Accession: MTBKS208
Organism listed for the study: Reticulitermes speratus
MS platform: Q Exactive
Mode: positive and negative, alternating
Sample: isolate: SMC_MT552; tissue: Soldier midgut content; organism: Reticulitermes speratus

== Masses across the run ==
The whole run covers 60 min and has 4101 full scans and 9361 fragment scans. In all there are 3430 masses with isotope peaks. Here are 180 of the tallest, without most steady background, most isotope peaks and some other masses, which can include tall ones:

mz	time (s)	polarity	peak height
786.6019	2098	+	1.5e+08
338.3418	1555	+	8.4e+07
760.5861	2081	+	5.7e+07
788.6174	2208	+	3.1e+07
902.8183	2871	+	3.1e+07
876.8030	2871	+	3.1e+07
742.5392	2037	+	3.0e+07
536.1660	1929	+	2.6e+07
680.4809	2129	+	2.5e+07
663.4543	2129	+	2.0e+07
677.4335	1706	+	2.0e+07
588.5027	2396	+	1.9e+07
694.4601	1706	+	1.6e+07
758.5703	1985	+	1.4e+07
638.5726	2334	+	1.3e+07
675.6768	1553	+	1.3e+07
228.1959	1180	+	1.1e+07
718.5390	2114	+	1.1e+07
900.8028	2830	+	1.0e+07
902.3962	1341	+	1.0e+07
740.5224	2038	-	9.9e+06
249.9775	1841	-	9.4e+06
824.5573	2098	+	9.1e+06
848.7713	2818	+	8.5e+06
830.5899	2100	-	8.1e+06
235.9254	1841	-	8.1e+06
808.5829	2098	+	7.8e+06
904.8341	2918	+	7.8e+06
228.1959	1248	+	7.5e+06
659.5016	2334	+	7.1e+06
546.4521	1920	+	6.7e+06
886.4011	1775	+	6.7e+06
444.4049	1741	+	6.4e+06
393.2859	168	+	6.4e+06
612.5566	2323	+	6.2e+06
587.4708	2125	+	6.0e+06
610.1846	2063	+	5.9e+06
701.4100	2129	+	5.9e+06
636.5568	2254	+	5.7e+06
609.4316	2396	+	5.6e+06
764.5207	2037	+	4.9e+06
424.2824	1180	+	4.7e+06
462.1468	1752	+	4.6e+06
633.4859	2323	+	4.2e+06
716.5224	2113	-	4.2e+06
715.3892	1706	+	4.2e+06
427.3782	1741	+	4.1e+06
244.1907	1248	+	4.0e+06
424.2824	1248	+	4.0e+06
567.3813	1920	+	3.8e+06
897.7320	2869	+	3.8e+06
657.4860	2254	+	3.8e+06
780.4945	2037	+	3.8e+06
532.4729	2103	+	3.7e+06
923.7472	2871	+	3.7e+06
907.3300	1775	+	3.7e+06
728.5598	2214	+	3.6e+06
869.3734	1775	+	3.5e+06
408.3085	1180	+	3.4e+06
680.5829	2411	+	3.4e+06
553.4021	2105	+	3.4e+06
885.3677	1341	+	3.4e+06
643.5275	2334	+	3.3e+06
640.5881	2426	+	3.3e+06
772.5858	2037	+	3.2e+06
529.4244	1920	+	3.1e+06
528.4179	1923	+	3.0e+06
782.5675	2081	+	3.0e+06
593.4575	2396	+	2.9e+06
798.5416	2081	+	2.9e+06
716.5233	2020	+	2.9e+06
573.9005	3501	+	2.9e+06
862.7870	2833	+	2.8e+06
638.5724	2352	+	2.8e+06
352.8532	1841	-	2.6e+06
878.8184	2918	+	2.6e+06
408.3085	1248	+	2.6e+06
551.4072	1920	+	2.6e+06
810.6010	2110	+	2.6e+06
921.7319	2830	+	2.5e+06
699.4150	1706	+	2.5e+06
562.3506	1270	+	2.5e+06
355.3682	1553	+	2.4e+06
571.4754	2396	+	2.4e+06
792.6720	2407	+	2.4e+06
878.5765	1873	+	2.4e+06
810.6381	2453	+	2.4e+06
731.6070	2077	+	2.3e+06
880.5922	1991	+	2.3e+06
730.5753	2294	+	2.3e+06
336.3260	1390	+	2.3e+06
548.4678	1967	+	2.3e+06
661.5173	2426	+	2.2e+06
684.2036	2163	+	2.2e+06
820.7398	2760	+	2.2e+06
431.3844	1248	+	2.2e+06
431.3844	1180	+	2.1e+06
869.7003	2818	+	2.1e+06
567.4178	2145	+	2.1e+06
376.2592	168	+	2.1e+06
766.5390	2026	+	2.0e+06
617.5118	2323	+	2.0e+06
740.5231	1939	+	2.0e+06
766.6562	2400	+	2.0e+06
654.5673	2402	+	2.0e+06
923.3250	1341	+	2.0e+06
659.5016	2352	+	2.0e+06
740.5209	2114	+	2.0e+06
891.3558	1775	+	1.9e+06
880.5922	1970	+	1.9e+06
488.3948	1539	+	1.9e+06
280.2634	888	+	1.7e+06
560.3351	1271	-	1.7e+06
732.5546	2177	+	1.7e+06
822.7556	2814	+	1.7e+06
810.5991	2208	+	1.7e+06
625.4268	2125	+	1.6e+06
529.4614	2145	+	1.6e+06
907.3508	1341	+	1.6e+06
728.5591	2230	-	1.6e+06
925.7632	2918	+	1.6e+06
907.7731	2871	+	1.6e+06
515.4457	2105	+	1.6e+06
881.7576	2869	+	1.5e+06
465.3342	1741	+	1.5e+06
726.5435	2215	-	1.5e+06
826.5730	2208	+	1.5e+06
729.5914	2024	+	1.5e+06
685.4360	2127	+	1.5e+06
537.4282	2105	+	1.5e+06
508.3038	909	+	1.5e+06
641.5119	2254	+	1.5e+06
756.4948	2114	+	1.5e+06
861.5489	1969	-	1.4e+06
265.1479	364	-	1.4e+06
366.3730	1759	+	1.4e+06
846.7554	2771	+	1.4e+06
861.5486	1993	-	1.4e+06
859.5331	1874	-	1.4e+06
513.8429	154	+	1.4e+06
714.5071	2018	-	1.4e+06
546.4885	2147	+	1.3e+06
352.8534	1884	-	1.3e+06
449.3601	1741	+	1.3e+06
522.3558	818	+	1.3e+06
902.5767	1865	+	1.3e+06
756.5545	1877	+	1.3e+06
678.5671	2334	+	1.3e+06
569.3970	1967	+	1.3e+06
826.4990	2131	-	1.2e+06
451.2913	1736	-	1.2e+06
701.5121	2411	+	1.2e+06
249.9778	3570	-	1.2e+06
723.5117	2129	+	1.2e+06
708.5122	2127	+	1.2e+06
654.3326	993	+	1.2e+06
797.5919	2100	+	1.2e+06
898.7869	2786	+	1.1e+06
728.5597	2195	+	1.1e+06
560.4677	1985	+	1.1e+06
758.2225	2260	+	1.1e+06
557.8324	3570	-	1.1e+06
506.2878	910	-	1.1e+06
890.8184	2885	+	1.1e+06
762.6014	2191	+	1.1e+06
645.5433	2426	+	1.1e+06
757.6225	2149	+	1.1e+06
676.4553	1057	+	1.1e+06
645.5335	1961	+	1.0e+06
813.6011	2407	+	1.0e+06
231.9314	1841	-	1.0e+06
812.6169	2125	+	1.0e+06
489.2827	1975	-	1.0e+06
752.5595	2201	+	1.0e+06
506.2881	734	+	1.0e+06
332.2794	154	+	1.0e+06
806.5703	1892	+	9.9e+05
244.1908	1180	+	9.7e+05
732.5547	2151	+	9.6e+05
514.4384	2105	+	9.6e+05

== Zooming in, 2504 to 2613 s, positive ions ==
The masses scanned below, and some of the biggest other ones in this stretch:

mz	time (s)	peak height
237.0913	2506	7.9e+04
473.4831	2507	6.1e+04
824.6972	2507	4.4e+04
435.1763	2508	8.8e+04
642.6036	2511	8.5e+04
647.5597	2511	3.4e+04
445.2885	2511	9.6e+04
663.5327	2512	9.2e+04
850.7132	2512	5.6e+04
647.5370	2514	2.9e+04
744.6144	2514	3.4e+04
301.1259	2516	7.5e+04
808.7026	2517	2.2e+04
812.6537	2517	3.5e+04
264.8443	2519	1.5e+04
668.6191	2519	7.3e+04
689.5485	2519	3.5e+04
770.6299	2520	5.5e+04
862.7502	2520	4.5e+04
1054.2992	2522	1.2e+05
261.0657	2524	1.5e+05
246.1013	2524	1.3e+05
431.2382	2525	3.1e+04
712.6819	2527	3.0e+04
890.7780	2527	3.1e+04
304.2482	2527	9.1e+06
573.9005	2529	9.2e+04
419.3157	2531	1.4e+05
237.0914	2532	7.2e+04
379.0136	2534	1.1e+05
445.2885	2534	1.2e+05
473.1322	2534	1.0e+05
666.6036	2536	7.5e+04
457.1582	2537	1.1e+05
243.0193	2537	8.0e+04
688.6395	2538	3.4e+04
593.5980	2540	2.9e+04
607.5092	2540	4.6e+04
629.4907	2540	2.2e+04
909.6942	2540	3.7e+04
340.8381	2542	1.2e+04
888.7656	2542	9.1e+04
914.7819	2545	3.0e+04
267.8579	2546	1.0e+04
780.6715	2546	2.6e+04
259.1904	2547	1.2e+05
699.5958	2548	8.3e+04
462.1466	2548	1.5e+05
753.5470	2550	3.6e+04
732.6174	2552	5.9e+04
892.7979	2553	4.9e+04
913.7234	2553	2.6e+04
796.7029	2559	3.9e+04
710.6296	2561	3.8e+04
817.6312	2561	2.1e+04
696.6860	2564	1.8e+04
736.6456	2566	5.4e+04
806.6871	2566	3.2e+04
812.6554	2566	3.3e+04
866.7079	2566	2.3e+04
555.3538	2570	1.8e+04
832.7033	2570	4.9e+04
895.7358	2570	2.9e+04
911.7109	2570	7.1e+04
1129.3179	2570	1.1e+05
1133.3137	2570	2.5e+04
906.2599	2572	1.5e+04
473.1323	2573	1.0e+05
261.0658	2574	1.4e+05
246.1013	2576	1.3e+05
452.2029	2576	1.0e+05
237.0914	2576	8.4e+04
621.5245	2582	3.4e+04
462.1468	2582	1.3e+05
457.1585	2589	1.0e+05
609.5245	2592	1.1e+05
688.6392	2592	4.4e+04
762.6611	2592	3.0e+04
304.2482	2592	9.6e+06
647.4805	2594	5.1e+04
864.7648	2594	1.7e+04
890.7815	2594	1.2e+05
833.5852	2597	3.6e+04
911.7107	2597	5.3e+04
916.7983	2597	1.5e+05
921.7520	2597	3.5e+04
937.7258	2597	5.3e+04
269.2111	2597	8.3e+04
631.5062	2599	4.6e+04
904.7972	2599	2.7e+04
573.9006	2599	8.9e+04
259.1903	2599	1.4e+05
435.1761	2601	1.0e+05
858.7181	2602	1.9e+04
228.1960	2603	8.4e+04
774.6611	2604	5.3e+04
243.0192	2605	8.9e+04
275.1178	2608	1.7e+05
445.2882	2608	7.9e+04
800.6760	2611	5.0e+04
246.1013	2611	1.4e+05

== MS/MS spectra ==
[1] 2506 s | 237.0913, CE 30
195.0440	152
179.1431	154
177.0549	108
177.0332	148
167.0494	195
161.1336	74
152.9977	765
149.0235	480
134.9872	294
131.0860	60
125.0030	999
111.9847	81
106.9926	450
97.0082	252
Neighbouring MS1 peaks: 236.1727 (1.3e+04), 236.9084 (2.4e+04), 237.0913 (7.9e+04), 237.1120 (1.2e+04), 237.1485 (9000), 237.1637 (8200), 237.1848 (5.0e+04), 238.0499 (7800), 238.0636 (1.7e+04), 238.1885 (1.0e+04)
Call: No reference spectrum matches. No confident formula. The spectrum may be mixed.

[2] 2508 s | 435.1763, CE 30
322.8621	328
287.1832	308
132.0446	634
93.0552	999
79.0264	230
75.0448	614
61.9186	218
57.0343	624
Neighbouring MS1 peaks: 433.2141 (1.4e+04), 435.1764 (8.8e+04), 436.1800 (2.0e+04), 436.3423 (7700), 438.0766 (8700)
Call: Tentative composition C21H27N2O8+. This ion alone may not settle the call.
Annotated peaks: 57.0343: C3H5O+; 75.0448: C3H7O2+; 93.0552: C3H9O3+; 132.0446: C8H6NO+

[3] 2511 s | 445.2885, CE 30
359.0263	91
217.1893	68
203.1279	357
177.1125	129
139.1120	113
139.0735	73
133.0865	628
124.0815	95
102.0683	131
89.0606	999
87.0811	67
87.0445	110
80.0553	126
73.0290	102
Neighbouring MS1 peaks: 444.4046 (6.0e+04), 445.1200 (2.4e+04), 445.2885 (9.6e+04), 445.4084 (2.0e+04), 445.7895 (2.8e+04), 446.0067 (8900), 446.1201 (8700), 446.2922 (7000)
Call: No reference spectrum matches. No confident formula.

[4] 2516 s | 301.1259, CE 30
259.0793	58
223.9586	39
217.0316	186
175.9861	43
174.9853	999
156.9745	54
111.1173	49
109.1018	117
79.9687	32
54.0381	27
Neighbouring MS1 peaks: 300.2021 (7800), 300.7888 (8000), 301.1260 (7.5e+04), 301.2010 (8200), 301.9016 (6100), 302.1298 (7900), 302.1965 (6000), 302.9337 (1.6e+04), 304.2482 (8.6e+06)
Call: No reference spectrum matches. Tentative formulas, best first: C12H22NaO7+, score 0.70. The first would be C12H22O7 as [M+Na]+. Under C12H22NaO7+: fragments: 259.0793 C9H16NaO7+, 217.0316 C6H10NaO7+, 156.9745 C3H2NaO6+, 111.1173 C8H15+, 109.1018 C8H13+.

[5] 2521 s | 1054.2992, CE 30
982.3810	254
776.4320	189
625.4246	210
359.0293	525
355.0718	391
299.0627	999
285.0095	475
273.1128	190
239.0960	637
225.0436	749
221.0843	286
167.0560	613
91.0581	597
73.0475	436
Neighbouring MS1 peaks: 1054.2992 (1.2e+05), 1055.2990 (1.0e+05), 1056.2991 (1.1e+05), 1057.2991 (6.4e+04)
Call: Reads as siloxane background ion.

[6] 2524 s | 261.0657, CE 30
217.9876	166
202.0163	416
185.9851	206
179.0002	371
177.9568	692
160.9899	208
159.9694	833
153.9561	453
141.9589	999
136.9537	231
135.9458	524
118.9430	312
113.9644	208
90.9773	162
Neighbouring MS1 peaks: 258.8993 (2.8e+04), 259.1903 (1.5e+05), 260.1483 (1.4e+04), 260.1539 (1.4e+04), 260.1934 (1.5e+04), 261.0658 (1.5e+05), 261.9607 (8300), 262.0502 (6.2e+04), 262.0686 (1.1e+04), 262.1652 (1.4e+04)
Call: Reads as iron adduct ion (FeC9H19NO4+).

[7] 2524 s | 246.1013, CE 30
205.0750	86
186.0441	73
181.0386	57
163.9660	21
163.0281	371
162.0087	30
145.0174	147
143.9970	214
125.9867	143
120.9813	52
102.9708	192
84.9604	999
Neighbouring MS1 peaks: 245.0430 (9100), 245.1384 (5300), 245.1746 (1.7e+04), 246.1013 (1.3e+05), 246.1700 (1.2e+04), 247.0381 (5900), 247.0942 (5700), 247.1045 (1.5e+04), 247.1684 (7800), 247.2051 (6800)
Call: Reads as calcium adduct ion (CaC9H20NO4+).

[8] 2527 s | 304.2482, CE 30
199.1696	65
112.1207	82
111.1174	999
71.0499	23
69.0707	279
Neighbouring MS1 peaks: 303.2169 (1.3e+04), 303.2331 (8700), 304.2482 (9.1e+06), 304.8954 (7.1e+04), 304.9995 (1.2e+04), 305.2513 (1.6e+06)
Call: [M+NH4]+ of C16H30O4, probably 2,2,4-Trimethyl-1,3-pentadienol diisobutyrate, CC(C)C(=O)OCC(C)(C)C(OC(=O)C(C)C)C(C)C. Likely class: Carboxylic acids and derivatives.
Annotated peaks: 69.0707: C5H9+; 111.1174: C8H15+ (C8H19NO4 lost); 199.1696: C12H23O2+ (C4H11NO2 lost)
Ranked candidates for C16H30O4 [M+NH4]+: 2,2,4-Trimethyl-1,3-pentadienol diisobutyrate, CC(C)C(=O)OCC(C)(C)C(OC(=O)C(C)C)C(C)C (0.87); (3-butanoyloxy-2,2,4-trimethylpentyl) butanoate, CCCC(=O)OCC(C)(C)C(OC(=O)CCC)C(C)C (0.04); other (0.09)

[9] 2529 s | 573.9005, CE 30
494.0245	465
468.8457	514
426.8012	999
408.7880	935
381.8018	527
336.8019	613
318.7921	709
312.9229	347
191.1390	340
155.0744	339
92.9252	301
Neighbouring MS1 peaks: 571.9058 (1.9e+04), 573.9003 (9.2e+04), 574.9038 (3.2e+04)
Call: Reads as inorganic or metal-containing ion.

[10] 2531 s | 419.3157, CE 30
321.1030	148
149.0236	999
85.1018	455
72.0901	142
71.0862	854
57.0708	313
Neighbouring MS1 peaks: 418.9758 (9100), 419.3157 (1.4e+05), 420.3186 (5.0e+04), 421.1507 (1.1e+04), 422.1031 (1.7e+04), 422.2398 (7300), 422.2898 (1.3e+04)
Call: C26H43O4+; most likely C26H42O4 as [M+H]+. No structure assigned. Likely class: Benzene and substituted derivatives.
Annotated peaks: 57.0708: C4H9+; 71.0862: C5H11+; 85.1018: C6H13+; 149.0236: C8H5O3+

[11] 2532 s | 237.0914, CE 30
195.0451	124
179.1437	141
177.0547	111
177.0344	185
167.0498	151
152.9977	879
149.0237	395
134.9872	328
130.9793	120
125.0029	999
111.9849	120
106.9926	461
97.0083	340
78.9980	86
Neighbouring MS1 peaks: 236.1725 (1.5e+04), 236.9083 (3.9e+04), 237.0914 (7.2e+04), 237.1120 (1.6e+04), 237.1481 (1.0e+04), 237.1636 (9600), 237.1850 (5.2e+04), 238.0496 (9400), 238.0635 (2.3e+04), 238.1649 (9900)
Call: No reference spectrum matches. No confident formula. The spectrum may be mixed.

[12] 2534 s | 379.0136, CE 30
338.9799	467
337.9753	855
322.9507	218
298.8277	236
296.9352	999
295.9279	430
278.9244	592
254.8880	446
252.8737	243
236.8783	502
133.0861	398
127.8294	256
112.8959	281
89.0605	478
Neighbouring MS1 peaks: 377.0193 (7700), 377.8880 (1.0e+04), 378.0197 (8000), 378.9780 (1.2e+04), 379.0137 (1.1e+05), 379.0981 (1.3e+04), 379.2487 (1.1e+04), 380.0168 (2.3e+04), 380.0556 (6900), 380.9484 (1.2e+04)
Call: Reads as inorganic or metal-containing ion.

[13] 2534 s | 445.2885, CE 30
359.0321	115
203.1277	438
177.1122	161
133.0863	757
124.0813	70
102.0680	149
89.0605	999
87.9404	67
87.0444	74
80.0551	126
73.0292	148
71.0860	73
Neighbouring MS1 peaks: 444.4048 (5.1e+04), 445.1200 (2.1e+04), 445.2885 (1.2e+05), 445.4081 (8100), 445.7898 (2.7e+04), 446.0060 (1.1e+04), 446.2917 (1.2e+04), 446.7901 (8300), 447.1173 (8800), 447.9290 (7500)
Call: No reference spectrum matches. No confident formula.

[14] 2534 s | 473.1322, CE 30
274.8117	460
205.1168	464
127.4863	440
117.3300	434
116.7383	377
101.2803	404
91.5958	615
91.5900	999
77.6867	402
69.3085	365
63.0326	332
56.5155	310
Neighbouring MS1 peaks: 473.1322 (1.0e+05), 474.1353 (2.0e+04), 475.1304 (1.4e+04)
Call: Tentative composition C21H26KN2O8+. This ion alone may not settle the call. Some main peaks are unassigned, so the spectrum may be mixed.

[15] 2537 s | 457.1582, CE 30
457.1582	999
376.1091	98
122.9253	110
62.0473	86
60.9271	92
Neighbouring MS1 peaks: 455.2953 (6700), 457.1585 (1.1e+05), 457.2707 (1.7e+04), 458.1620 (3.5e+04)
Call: Ion formula C21H26N2NaO8+; adduct and structure open. This ion alone may not settle the call.

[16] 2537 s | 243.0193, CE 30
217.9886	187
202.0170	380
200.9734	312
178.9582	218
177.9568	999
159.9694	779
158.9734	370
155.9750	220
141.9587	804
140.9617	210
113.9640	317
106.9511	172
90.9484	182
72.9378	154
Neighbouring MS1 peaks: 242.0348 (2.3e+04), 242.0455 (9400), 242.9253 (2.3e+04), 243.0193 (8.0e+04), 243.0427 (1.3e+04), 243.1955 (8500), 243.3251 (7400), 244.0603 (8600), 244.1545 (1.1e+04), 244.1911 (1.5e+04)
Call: Reads as inorganic or metal-containing ion.

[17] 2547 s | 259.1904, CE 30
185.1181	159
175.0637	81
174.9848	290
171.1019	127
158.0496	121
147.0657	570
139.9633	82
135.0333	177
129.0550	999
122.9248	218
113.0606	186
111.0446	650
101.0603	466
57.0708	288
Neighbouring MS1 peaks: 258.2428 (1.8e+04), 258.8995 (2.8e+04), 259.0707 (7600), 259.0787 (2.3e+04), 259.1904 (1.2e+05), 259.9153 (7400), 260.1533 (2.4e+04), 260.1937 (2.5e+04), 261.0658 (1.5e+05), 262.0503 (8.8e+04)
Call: Tentatively dibutyladipate, CCCCOC(=O)CCCCC(=O)OCCCC (C14H26O4, [M+H]+). Likely class: Fatty Acyls.
Annotated peaks: 57.0708: C4H9+; 101.0603: C5H9O2+ (C9H18O2 lost); 111.0446: C6H7O2+; 113.0606: C6H9O2+ (C8H18O2 lost); 129.0550: C6H9O3+ (C8H18O lost); 147.0657: C6H11O4+ (C8H16 lost); 171.1019: C9H15O3+ (C5H12O lost); 185.1181: C10H17O3+ (C4H10O lost)
Ranked candidates for C14H26O4 [M+H]+: dibutyladipate, CCCCOC(=O)CCCCC(=O)OCCCC (0.54); Diisobutyl adipate, CC(C)COC(=O)CCCCC(=O)OCC(C)C (0.19); other (0.27)

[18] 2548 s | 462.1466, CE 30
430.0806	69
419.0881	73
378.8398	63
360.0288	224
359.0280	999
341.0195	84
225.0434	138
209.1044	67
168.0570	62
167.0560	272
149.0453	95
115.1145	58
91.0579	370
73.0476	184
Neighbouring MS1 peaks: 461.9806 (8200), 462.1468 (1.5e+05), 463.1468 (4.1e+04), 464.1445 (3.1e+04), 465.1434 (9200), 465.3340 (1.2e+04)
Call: Reads as siloxane background ion.

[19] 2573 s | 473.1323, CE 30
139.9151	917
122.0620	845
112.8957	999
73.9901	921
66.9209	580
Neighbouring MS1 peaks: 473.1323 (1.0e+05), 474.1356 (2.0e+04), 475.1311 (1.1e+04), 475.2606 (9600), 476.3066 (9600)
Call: Tentative composition C21H26KN2O8+. This ion alone may not settle the call. Some main peaks are unassigned, so the spectrum may be mixed.

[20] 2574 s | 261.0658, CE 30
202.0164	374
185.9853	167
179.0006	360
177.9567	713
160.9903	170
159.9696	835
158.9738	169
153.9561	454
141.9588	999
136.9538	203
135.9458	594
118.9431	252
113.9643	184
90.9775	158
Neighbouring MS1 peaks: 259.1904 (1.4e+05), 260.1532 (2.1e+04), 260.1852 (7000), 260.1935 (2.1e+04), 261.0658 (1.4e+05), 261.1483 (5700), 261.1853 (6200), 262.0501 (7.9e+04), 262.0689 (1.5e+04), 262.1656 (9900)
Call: Reads as iron adduct ion (FeC9H19NO4+).

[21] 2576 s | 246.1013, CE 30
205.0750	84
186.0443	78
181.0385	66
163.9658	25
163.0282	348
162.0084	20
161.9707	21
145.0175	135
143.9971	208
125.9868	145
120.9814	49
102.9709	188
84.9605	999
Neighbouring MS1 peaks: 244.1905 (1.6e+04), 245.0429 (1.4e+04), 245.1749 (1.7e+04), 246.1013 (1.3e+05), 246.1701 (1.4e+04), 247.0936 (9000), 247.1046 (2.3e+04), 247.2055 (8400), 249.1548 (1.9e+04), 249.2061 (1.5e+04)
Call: Reads as calcium adduct ion (CaC9H20NO4+).

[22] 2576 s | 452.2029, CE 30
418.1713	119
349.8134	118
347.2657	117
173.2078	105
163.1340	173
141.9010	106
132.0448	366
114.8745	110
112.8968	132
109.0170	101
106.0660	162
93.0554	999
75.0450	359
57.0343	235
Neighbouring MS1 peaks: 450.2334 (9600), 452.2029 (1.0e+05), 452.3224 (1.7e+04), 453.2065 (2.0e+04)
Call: C21H30N3O8+; most likely C21H26N2O8 as [M+NH4]+. No structure assigned. Likely class: Benzene and substituted derivatives. A better scan would help confirm this.
Annotated peaks: 57.0343: C3H5O+; 75.0450: C3H7O2+; 93.0554: C3H9O3+; 106.0660: C7H8N+; 109.0170: C5H3NO2+•; 132.0448: C8H6NO+; 163.1340: C8H19O3+
Ranked candidates for C21H26N2O8 [M+NH4]+: O=C(Nc1ccc(Cc2ccc(NC(=O)OCC(O)CO)cc2)cc1)OCC(O)CO (in silico) (0.17); O=C(Nc1ccc(Cc2ccc(NC(=O)OC(CO)CO)cc2)cc1)OC(CO)CO (0.05); other (0.78)

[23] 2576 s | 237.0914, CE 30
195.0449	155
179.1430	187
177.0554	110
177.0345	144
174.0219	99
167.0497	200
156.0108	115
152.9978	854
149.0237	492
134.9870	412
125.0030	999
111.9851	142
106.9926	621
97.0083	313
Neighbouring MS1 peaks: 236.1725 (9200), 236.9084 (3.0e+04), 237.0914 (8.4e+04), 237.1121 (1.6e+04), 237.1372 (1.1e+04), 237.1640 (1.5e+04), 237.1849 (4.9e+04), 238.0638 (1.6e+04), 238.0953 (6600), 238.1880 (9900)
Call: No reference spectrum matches. No confident formula. The spectrum may be mixed.

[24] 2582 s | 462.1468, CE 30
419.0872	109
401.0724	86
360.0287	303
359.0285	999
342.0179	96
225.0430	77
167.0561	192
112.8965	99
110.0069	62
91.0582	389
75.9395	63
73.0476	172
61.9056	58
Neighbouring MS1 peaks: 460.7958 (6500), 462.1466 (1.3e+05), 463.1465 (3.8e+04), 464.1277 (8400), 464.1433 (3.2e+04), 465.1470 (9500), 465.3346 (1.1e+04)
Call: Reads as siloxane background ion.

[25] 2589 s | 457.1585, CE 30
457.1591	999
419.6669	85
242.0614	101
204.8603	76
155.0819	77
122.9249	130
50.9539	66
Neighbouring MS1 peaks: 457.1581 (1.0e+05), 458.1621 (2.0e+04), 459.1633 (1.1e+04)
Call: Tentative composition C21H26N2NaO8+. This ion alone may not settle the call.

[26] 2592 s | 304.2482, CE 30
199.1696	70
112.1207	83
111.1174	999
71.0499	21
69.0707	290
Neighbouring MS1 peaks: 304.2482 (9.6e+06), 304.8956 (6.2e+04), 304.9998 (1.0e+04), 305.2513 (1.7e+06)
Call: [M+NH4]+ of C16H30O4, probably 2,2,4-Trimethyl-1,3-pentadienol diisobutyrate, CC(C)C(=O)OCC(C)(C)C(OC(=O)C(C)C)C(C)C. Likely class: Carboxylic acids and derivatives.
Annotated peaks: 69.0707: C5H9+; 111.1174: C8H15+ (C8H19NO4 lost); 199.1696: C12H23O2+ (C4H11NO2 lost)
Ranked candidates for C16H30O4 [M+NH4]+: 2,2,4-Trimethyl-1,3-pentadienol diisobutyrate, CC(C)C(=O)OCC(C)(C)C(OC(=O)C(C)C)C(C)C (0.87); (3-butanoyloxy-2,2,4-trimethylpentyl) butanoate, CCCC(=O)OCC(C)(C)C(OC(=O)CCC)C(C)C (0.04); other (0.09)

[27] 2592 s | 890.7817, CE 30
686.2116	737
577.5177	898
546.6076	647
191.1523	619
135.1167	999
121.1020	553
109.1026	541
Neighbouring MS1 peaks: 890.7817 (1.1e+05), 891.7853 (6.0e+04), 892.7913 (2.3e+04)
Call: Ion formula C55H104NO7+; adduct and structure open. A better scan would help confirm this.

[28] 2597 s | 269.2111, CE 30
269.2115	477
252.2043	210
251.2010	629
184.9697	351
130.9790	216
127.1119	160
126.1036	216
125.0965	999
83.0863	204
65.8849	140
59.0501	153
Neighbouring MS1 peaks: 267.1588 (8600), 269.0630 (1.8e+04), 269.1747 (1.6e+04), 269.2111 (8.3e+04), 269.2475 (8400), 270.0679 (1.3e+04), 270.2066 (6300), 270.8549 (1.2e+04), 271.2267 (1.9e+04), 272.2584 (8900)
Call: Tentatively 2,2,4-Trimethyl-1,3-pentadienol diisobutyrate, CC(C)C(=O)OCC(C)(C)C(OC(=O)C(C)C)C(C)C (C16H30O4, [M+H-H2O]+). This ion alone may not settle the call.
Annotated peaks: 59.0501: C3H7O+; 83.0863: C6H11+ (C10H18O3 lost); 125.0965: C8H13O+ (C8H16O2 lost); 127.1119: C8H15O+ (C8H14O2 lost); 251.2010: C16H27O2+ (H2O lost); 269.2115: C16H29O3+ precursor

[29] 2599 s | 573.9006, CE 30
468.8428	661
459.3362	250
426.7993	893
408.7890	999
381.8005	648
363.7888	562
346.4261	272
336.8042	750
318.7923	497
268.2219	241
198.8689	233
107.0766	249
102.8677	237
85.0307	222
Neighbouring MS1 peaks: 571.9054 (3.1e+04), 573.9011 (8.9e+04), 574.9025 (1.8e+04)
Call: Reads as inorganic or metal-containing ion.

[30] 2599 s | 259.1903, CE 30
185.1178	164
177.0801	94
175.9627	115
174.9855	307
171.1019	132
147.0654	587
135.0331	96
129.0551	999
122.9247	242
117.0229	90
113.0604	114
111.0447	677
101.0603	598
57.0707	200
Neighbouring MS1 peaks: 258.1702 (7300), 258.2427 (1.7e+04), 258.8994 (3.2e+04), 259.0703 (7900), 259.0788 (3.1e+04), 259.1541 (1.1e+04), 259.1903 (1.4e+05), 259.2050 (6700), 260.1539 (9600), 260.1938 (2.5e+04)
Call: Tentatively dibutyladipate, CCCCOC(=O)CCCCC(=O)OCCCC (C14H26O4, [M+H]+). Likely class: Fatty Acyls.
Annotated peaks: 57.0707: C4H9+; 101.0603: C5H9O2+ (C9H18O2 lost); 111.0447: C6H7O2+; 113.0604: C6H9O2+ (C8H18O2 lost); 129.0551: C6H9O3+ (C8H18O lost); 147.0654: C6H11O4+ (C8H16 lost); 171.1019: C9H15O3+ (C5H12O lost); 185.1178: C10H17O3+ (C4H10O lost)
Ranked candidates for C14H26O4 [M+H]+: dibutyladipate, CCCCOC(=O)CCCCC(=O)OCCCC (0.54); Diisobutyl adipate, CC(C)COC(=O)CCCCC(=O)OCC(C)C (0.19); other (0.27)

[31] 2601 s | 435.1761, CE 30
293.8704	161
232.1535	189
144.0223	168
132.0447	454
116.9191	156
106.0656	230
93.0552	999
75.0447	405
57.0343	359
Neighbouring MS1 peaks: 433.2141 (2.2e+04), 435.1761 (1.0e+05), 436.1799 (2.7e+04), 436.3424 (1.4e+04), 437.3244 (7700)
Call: Tentative composition C21H27N2O8+.
Annotated peaks: 57.0343: C3H5O+; 75.0447: C3H7O2+; 93.0552: C3H9O3+; 106.0656: C7H8N+; 132.0447: C8H6NO+
Ranked candidates for C21H26N2O8 [M+H]+: O=C(Nc1ccc(Cc2ccc(NC(=O)OCC(O)CO)cc2)cc1)OCC(O)CO (in silico) (0.18); other (0.82)

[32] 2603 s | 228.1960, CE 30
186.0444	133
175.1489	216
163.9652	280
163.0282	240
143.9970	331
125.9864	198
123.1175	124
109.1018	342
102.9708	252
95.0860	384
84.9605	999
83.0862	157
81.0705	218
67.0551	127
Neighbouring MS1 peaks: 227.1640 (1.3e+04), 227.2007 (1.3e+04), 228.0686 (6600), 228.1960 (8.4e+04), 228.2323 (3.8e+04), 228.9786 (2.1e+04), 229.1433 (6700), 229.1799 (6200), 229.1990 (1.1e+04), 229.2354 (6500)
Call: Ion formula C13H26NO2+; adduct and structure open.

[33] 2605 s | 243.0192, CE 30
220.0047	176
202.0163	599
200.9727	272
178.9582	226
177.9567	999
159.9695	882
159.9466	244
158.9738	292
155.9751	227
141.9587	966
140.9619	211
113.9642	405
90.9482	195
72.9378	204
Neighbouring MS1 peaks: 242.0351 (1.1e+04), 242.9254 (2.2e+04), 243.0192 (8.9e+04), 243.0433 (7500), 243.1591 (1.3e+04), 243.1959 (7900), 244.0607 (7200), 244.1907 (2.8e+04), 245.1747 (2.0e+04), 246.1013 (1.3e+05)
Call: Reads as inorganic or metal-containing ion.

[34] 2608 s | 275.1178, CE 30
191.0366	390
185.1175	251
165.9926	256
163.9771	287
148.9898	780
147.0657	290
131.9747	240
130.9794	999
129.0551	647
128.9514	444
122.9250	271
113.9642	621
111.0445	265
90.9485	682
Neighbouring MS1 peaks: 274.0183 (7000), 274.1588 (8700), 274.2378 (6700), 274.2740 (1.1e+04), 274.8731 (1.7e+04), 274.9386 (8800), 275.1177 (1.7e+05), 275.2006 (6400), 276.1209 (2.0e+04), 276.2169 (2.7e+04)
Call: Reads as iron adduct ion (FeC11H25NO3+).

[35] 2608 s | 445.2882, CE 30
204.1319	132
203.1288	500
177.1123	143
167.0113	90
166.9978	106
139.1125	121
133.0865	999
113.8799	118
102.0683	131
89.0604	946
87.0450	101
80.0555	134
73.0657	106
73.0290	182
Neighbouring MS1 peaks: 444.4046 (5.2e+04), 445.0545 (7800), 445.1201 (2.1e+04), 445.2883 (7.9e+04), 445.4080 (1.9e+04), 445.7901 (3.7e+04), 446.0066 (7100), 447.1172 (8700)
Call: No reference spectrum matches. Tentative formulas, best first: C20H42N2NaO7+, score 0.12. The spectrum may be mixed.

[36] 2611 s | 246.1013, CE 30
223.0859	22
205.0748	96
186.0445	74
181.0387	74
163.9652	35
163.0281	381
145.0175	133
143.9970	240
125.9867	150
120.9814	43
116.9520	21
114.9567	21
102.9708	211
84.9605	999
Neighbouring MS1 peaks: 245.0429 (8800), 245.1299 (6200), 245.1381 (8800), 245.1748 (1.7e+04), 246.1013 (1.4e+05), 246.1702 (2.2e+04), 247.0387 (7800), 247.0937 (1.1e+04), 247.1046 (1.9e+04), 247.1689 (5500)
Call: Reads as calcium adduct ion (CaC9H20NO4+).

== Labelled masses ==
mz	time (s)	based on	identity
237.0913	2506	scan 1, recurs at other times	no label (perhaps background, or a peak's tail)
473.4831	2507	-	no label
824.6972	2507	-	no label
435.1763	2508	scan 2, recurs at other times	tentatively C21H27N2O8+ (perhaps background, or a peak's tail)
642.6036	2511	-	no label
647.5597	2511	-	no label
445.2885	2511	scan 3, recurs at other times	no label (perhaps background, or a peak's tail)
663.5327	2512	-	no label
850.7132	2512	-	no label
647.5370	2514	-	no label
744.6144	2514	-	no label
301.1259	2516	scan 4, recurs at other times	no label (perhaps background, or a peak's tail)
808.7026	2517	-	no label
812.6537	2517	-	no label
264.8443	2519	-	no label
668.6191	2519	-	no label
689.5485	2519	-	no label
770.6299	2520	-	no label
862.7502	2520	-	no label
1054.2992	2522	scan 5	probably a siloxane background ion
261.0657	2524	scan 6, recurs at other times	probably an iron adduct ion (perhaps background, or a peak's tail)
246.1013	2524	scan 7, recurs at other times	probably a calcium adduct ion (perhaps background, or a peak's tail)
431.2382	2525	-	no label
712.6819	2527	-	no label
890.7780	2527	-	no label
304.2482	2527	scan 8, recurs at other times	likely 2,2,4-Trimethyl-1,3-pentadienol diisobutyrate, C16H30O4 [M+NH4]+, usually a lab contaminant (perhaps background, or a peak's tail)
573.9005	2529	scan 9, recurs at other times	probably an inorganic or metal-containing ion (perhaps background, or a peak's tail)
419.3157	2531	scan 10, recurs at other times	probably C26H42O4 [M+H]+ (perhaps background, or a peak's tail)
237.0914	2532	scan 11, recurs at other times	no label (perhaps background, or a peak's tail)
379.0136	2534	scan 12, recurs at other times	probably an inorganic or metal-containing ion (perhaps background, or a peak's tail)
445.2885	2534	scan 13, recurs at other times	no label (perhaps background, or a peak's tail)
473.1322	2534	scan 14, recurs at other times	tentatively C21H26KN2O8+ (the spectrum may be mixed) (perhaps background, or a peak's tail)
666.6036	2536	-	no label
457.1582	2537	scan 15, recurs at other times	probably C21H26N2NaO8+ (perhaps background, or a peak's tail)
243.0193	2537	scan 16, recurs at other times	probably an inorganic or metal-containing ion (perhaps background, or a peak's tail)
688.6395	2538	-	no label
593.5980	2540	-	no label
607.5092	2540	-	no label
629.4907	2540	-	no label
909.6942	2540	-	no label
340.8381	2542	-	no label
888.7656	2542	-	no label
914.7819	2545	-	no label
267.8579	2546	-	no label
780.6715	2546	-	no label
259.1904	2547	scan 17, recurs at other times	tentatively dibutyladipate, C14H26O4 [M+H]+, usually a lab contaminant (perhaps background, or a peak's tail)
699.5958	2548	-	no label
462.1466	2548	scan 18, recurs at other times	probably a siloxane background ion (perhaps background, or a peak's tail)
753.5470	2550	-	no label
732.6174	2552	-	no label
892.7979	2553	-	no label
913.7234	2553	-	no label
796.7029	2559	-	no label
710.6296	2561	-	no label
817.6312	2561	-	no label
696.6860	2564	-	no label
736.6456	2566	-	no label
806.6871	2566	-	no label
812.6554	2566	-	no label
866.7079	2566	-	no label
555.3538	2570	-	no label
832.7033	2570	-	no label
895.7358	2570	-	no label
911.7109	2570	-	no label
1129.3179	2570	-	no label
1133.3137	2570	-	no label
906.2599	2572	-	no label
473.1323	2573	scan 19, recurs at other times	tentatively C21H26KN2O8+ (the spectrum may be mixed) (perhaps background, or a peak's tail)
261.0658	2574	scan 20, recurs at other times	probably an iron adduct ion (perhaps background, or a peak's tail)
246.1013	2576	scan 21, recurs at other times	probably a calcium adduct ion (perhaps background, or a peak's tail)
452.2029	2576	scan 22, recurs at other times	probably C21H26N2O8 [M+NH4]+ (perhaps background, or a peak's tail)
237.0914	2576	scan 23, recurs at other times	no label (perhaps background, or a peak's tail)
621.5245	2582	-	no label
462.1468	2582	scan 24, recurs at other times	probably a siloxane background ion (perhaps background, or a peak's tail)
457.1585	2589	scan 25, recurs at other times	tentatively C21H26N2NaO8+ (perhaps background, or a peak's tail)
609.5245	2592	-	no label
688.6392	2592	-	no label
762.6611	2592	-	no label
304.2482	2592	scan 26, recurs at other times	likely 2,2,4-Trimethyl-1,3-pentadienol diisobutyrate, C16H30O4 [M+NH4]+, usually a lab contaminant (perhaps background, or a peak's tail)
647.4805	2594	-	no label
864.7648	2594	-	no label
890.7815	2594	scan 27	probably C55H104NO7+
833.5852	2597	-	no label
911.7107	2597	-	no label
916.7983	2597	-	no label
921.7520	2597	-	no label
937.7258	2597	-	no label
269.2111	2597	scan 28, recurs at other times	tentatively 2,2,4-Trimethyl-1,3-pentadienol diisobutyrate, C16H30O4 [M+H-H2O]+, usually a lab contaminant (perhaps background, or a peak's tail)
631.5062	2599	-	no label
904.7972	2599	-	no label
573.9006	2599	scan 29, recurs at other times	probably an inorganic or metal-containing ion (perhaps background, or a peak's tail)
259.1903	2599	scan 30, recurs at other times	tentatively dibutyladipate, C14H26O4 [M+H]+, usually a lab contaminant (perhaps background, or a peak's tail)
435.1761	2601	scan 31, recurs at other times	tentatively C21H27N2O8+ (perhaps background, or a peak's tail)
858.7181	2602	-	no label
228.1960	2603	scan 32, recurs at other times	probably C13H26NO2+ (perhaps background, or a peak's tail)
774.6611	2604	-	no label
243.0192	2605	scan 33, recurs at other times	probably an inorganic or metal-containing ion (perhaps background, or a peak's tail)
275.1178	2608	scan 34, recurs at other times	probably an iron adduct ion (perhaps background, or a peak's tail)
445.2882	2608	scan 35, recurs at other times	no label (perhaps background, or a peak's tail)
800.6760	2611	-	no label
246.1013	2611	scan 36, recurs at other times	probably a calcium adduct ion (perhaps background, or a peak's tail)